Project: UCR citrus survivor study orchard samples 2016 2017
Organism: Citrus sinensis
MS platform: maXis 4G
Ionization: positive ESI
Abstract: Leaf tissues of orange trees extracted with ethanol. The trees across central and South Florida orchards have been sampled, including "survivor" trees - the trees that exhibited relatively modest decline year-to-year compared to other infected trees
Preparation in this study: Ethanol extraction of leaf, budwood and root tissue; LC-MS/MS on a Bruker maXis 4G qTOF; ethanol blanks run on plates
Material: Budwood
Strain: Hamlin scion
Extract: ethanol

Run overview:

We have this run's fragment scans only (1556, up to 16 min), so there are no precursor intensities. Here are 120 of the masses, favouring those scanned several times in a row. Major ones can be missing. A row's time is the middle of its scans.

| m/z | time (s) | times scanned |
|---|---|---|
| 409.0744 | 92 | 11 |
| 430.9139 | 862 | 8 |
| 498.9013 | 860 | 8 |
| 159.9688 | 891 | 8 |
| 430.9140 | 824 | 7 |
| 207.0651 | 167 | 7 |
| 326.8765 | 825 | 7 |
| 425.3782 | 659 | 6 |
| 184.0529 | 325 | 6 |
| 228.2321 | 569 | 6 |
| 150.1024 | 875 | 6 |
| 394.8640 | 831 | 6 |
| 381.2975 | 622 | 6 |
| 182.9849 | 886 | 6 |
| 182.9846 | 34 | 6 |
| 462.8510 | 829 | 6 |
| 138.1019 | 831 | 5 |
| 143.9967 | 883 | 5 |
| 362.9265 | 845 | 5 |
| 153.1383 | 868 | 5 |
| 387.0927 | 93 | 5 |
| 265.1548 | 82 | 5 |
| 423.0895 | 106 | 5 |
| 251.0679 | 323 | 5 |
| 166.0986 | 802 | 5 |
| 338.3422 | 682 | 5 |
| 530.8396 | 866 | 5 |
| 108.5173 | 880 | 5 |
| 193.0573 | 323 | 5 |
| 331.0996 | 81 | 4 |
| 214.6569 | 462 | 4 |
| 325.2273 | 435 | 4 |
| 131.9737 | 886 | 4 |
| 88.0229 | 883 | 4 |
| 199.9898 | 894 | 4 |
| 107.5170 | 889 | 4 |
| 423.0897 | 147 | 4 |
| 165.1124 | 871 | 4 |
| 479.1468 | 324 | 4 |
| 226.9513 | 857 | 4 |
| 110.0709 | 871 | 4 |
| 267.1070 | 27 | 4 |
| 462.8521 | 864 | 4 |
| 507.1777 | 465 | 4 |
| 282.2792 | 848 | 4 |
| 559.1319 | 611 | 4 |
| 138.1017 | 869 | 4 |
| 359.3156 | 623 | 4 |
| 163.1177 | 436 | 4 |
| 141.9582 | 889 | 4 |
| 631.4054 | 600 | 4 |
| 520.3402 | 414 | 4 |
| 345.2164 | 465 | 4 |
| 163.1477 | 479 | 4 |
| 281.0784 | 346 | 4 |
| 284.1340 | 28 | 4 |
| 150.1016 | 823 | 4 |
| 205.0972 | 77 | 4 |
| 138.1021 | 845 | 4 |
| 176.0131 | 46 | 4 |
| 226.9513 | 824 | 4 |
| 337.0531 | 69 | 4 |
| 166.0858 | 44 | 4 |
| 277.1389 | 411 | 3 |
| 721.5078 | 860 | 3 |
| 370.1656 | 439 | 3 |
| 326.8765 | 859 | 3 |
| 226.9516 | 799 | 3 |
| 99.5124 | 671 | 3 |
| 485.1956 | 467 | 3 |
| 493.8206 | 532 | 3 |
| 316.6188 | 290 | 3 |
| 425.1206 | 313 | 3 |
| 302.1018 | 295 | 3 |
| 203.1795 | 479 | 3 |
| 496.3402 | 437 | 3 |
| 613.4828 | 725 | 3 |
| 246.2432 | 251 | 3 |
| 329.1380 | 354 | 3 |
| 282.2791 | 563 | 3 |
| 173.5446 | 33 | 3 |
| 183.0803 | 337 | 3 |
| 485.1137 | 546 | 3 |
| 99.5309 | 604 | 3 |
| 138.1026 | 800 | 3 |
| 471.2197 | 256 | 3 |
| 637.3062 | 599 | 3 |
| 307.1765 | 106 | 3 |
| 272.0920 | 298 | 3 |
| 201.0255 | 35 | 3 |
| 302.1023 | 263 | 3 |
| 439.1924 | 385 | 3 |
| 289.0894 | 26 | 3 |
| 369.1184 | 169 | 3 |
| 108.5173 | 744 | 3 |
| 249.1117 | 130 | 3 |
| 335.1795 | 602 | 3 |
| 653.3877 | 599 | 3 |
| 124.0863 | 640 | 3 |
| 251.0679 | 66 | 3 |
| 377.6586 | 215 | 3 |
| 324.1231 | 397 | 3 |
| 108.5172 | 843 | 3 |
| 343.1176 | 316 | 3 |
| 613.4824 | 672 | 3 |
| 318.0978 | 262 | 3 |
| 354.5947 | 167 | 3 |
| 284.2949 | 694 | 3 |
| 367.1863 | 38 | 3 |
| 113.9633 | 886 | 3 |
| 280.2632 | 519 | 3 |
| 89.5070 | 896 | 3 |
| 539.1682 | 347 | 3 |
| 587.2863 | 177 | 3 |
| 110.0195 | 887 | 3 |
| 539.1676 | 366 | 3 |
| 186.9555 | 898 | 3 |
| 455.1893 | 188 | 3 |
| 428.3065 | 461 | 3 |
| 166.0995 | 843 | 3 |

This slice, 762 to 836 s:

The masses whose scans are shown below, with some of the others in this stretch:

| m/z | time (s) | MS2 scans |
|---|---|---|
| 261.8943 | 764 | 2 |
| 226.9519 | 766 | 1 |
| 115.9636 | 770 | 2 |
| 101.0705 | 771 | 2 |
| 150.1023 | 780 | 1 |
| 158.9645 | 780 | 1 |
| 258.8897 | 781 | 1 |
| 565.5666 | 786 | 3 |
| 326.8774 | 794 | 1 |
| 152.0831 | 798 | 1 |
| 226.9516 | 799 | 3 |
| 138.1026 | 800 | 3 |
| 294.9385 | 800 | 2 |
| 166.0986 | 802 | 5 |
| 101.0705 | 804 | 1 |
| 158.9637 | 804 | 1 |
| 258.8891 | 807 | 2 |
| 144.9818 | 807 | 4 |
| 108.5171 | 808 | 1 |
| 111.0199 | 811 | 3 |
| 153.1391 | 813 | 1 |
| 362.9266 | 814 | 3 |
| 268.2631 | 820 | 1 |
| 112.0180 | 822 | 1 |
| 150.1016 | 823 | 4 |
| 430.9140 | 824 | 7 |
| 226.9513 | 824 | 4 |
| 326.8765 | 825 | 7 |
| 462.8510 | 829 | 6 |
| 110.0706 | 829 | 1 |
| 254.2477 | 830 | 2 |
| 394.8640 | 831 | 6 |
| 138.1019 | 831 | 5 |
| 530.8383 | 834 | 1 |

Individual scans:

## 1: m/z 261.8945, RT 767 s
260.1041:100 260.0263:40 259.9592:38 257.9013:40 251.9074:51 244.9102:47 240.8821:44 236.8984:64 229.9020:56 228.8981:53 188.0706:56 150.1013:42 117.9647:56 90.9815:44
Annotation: Likely inorganic or metal-containing ion. Estimated probability 0.65.

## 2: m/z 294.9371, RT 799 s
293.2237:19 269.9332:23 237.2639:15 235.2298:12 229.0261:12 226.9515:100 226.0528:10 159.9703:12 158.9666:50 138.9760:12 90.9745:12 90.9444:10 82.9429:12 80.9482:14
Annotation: Likely salt cluster ion. Estimated probability 0.65.

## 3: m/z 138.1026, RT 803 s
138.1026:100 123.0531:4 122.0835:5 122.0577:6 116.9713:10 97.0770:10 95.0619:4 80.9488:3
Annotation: Ion formula probably C7H12N3+.

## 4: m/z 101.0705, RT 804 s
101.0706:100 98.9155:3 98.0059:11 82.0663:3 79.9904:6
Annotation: Ion formula probably C4H9N2O+. This scan alone may not settle the call.

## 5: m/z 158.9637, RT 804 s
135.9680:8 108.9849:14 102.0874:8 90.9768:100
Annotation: Likely salt cluster ion. Estimated probability 0.97.

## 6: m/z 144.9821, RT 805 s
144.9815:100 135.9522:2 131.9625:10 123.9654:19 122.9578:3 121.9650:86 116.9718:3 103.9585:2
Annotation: Likely inorganic or metal-containing ion. Estimated probability 0.80.

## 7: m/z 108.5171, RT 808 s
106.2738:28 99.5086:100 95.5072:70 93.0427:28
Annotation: Likely inorganic or metal-containing ion. This scan alone may not settle the call. Estimated probability 0.68.

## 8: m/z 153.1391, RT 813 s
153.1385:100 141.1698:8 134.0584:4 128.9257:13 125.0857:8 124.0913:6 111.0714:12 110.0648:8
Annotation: Ion formula probably C9H17N2+. This scan alone may not settle the call.

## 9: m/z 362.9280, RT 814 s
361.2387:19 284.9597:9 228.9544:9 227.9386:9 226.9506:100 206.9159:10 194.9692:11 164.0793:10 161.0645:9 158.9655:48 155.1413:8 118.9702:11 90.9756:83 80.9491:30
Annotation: Likely salt cluster ion. Estimated probability 0.65.

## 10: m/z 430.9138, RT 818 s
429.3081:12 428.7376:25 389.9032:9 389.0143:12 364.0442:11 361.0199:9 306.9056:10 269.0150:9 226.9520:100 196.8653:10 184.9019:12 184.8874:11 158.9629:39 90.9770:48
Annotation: Likely salt cluster ion. Estimated probability 0.65.

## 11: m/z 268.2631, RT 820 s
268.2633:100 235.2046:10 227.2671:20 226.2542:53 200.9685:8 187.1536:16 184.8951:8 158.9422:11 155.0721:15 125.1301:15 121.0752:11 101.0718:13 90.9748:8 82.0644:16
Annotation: Ion formula probably C17H34NO+. This scan alone may not settle the call.

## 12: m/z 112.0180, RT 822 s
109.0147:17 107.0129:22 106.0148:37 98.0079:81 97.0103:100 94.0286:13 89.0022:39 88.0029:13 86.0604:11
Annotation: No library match. Formula: undetermined.

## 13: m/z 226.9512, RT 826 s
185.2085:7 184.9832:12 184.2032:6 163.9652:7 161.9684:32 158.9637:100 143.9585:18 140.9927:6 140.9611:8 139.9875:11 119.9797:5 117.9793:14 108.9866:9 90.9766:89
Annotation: Likely salt cluster ion. Estimated probability 0.80.

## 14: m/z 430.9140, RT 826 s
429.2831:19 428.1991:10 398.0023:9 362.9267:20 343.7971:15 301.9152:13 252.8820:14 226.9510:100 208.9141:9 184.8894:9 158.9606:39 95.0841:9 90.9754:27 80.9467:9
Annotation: Likely salt cluster ion. Estimated probability 0.65.

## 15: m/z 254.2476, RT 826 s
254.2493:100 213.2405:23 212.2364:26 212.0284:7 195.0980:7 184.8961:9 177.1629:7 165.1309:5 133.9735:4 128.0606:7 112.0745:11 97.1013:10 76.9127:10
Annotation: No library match. Formula: undetermined. Losses from the precursor: C2H2O to 212.2364. Fragments with one fitting formula: 97.1013 C7H13+.

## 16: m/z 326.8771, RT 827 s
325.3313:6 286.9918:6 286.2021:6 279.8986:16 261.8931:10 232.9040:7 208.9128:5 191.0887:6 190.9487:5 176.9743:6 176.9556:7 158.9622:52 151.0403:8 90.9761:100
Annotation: Likely inorganic or metal-containing ion. Estimated probability 0.65.

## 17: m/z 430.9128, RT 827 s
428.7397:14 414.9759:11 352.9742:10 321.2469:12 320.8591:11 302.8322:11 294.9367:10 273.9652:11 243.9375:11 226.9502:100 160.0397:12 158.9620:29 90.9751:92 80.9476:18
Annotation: Likely salt cluster ion. Estimated probability 0.65.

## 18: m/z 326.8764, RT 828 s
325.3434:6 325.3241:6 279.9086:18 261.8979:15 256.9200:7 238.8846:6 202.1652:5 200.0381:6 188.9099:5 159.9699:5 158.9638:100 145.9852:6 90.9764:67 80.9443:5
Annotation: Likely inorganic or metal-containing ion. Estimated probability 0.65.

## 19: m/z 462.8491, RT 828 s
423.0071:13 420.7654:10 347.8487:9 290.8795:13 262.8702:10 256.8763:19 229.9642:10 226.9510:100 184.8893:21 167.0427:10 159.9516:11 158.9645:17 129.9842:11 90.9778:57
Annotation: Likely inorganic or metal-containing ion. Estimated probability 0.65.

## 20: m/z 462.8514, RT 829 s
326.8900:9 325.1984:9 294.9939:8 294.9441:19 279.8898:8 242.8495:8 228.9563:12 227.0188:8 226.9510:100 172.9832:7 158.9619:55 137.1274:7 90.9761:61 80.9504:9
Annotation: Likely inorganic or metal-containing ion. Estimated probability 0.65.

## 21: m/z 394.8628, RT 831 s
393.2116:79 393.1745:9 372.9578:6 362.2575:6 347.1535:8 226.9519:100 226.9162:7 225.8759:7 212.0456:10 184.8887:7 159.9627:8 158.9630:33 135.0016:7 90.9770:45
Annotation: Likely inorganic or metal-containing ion. Estimated probability 0.80.

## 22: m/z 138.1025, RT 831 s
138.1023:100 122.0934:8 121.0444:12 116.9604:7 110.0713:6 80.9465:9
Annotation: Ion formula probably C7H12N3+.

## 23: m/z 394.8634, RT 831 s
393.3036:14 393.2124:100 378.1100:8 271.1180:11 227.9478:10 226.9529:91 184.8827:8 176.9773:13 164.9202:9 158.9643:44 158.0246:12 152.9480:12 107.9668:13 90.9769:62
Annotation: Likely inorganic or metal-containing ion. Estimated probability 0.80.

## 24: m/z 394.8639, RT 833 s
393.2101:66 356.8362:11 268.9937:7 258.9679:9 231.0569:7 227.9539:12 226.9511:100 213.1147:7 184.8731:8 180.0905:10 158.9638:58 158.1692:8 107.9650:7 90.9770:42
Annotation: Likely inorganic or metal-containing ion. Estimated probability 0.80.

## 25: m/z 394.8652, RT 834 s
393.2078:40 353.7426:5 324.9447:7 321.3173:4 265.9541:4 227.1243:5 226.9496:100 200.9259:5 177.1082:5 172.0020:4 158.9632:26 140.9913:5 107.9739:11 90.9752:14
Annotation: Likely inorganic or metal-containing ion. Estimated probability 0.80.

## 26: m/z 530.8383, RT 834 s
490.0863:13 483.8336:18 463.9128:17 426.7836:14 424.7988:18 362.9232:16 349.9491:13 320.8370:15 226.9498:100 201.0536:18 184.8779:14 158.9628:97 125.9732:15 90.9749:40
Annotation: Likely inorganic or metal-containing ion. Estimated probability 0.65.

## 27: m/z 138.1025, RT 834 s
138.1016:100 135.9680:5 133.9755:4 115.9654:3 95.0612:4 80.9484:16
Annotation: Ion formula probably C7H12N3+.

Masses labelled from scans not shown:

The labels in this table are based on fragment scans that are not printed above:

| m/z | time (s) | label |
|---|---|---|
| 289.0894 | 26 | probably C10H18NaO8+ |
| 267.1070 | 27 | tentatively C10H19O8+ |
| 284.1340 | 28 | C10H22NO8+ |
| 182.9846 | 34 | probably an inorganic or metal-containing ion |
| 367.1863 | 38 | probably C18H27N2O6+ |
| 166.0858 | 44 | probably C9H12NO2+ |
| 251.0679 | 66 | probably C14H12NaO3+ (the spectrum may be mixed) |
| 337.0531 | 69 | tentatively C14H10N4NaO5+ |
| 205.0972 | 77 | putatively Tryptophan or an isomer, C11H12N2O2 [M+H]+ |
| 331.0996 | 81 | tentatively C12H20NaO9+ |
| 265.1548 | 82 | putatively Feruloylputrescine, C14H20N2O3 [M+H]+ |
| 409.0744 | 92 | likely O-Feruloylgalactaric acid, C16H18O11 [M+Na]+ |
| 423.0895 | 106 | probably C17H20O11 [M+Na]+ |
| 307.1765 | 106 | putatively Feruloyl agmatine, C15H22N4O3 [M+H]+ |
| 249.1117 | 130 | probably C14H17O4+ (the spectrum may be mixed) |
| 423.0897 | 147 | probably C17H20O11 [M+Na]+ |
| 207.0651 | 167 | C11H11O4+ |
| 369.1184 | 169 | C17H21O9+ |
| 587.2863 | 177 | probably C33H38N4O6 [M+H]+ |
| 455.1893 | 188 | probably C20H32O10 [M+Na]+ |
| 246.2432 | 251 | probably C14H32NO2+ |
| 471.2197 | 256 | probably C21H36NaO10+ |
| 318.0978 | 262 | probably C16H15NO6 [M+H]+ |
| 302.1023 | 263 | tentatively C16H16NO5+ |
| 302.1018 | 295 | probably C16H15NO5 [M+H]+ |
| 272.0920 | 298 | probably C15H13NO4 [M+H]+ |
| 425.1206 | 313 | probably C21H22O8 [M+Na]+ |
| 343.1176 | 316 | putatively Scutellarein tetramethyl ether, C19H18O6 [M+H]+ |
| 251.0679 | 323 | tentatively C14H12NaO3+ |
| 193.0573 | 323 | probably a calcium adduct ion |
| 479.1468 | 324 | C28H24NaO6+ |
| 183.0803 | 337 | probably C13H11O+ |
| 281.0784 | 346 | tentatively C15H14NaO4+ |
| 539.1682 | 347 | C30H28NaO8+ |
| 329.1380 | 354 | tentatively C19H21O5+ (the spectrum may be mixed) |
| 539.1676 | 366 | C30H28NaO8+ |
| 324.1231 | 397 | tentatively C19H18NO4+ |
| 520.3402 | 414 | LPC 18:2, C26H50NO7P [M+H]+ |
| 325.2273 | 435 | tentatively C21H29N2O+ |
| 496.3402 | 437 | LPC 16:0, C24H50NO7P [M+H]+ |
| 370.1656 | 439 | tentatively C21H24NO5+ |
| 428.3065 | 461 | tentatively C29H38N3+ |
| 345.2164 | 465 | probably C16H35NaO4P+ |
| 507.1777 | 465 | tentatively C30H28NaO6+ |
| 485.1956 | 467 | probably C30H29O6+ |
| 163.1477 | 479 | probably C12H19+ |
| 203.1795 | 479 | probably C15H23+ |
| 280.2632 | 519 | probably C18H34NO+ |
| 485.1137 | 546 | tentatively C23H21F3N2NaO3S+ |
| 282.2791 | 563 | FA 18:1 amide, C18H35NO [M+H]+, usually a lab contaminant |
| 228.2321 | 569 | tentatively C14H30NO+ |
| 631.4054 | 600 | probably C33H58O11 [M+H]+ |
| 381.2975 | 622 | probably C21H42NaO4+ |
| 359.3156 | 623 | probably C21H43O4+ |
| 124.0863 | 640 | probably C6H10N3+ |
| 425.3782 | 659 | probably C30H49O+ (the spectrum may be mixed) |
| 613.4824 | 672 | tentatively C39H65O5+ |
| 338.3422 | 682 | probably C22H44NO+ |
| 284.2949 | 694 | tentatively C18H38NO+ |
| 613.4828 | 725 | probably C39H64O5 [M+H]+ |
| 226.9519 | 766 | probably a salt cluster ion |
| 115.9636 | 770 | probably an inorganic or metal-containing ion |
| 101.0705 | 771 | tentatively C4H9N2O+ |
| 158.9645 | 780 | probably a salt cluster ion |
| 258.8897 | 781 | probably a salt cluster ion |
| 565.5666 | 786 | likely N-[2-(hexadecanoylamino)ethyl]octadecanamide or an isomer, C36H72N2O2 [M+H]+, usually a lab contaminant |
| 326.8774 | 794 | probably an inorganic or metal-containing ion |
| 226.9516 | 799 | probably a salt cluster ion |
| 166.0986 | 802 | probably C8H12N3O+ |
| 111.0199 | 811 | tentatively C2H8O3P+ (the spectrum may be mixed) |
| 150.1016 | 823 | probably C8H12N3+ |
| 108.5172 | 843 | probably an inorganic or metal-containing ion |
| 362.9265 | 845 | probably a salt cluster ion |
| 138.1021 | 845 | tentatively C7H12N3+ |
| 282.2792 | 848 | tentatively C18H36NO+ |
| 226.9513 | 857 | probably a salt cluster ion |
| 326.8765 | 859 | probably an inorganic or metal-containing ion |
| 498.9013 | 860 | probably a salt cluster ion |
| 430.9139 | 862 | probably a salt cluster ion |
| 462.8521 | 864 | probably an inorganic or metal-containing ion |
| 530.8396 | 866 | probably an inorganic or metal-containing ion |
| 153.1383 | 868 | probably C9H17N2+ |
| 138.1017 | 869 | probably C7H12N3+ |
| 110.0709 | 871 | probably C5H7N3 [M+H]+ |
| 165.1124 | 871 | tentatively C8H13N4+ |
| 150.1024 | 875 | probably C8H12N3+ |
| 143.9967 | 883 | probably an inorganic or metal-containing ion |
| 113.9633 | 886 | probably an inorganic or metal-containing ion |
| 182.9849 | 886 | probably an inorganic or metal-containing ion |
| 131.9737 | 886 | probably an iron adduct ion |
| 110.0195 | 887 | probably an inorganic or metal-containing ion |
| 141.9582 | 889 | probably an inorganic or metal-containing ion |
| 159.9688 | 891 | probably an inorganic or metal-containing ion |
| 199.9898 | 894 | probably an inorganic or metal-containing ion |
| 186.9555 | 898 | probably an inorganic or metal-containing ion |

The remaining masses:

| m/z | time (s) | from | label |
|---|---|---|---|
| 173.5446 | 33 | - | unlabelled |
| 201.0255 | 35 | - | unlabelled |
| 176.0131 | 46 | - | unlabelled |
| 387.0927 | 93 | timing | probably [M+H]+ of the molecule that gives 409.0744 (likely O-Feruloylgalactaric acid) |
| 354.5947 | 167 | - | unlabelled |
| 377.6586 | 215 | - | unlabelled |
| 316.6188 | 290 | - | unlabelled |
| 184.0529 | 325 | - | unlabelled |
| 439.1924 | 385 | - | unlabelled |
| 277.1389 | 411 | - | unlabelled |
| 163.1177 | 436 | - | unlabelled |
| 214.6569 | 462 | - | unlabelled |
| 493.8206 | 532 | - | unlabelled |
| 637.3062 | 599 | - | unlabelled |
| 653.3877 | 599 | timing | probably [M+Na]+ of the molecule that gives 631.4054 (C33H58O11) |
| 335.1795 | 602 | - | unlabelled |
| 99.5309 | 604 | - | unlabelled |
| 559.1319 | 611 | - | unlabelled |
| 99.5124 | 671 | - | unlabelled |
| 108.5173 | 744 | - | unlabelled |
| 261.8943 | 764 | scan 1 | probably an inorganic or metal-containing ion |
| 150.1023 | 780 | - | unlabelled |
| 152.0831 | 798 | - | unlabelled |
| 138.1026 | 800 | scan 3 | tentatively C7H12N3+ |
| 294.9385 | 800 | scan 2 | probably a salt cluster ion |
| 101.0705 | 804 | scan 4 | tentatively C4H9N2O+ |
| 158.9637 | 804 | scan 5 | probably a salt cluster ion |
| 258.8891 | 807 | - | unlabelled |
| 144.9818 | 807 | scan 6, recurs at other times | probably an inorganic or metal-containing ion (perhaps background, or a peak's tail) |
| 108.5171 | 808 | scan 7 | probably an inorganic or metal-containing ion |
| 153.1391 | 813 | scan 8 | tentatively C9H17N2+ |
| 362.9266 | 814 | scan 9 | probably a salt cluster ion |
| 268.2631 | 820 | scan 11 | tentatively C17H34NO+ |
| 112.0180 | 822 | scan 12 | unlabelled |
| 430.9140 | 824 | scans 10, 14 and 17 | probably a salt cluster ion |
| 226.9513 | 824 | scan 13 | probably a salt cluster ion |
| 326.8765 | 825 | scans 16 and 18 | probably an inorganic or metal-containing ion |
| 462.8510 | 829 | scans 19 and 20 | probably an inorganic or metal-containing ion |
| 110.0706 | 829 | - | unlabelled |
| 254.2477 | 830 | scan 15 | unlabelled |
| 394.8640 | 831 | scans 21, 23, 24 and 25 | probably an inorganic or metal-containing ion |
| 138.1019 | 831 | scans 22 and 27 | tentatively C7H12N3+ |
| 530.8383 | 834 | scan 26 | probably an inorganic or metal-containing ion |
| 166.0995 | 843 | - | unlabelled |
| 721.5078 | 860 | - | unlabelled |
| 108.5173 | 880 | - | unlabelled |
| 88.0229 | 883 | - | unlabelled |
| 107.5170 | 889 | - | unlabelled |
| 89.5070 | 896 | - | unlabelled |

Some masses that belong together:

- At 92 s, 2 masses probably come from one molecule, likely O-Feruloylgalactaric acid (C16H18O11): 409.0744 [M+Na]+ and 387.0927 [M+H]+.
- At 600 s, 2 masses probably come from one molecule, C33H58O11: 631.4054 [M+H]+ and 653.3877 [M+Na]+.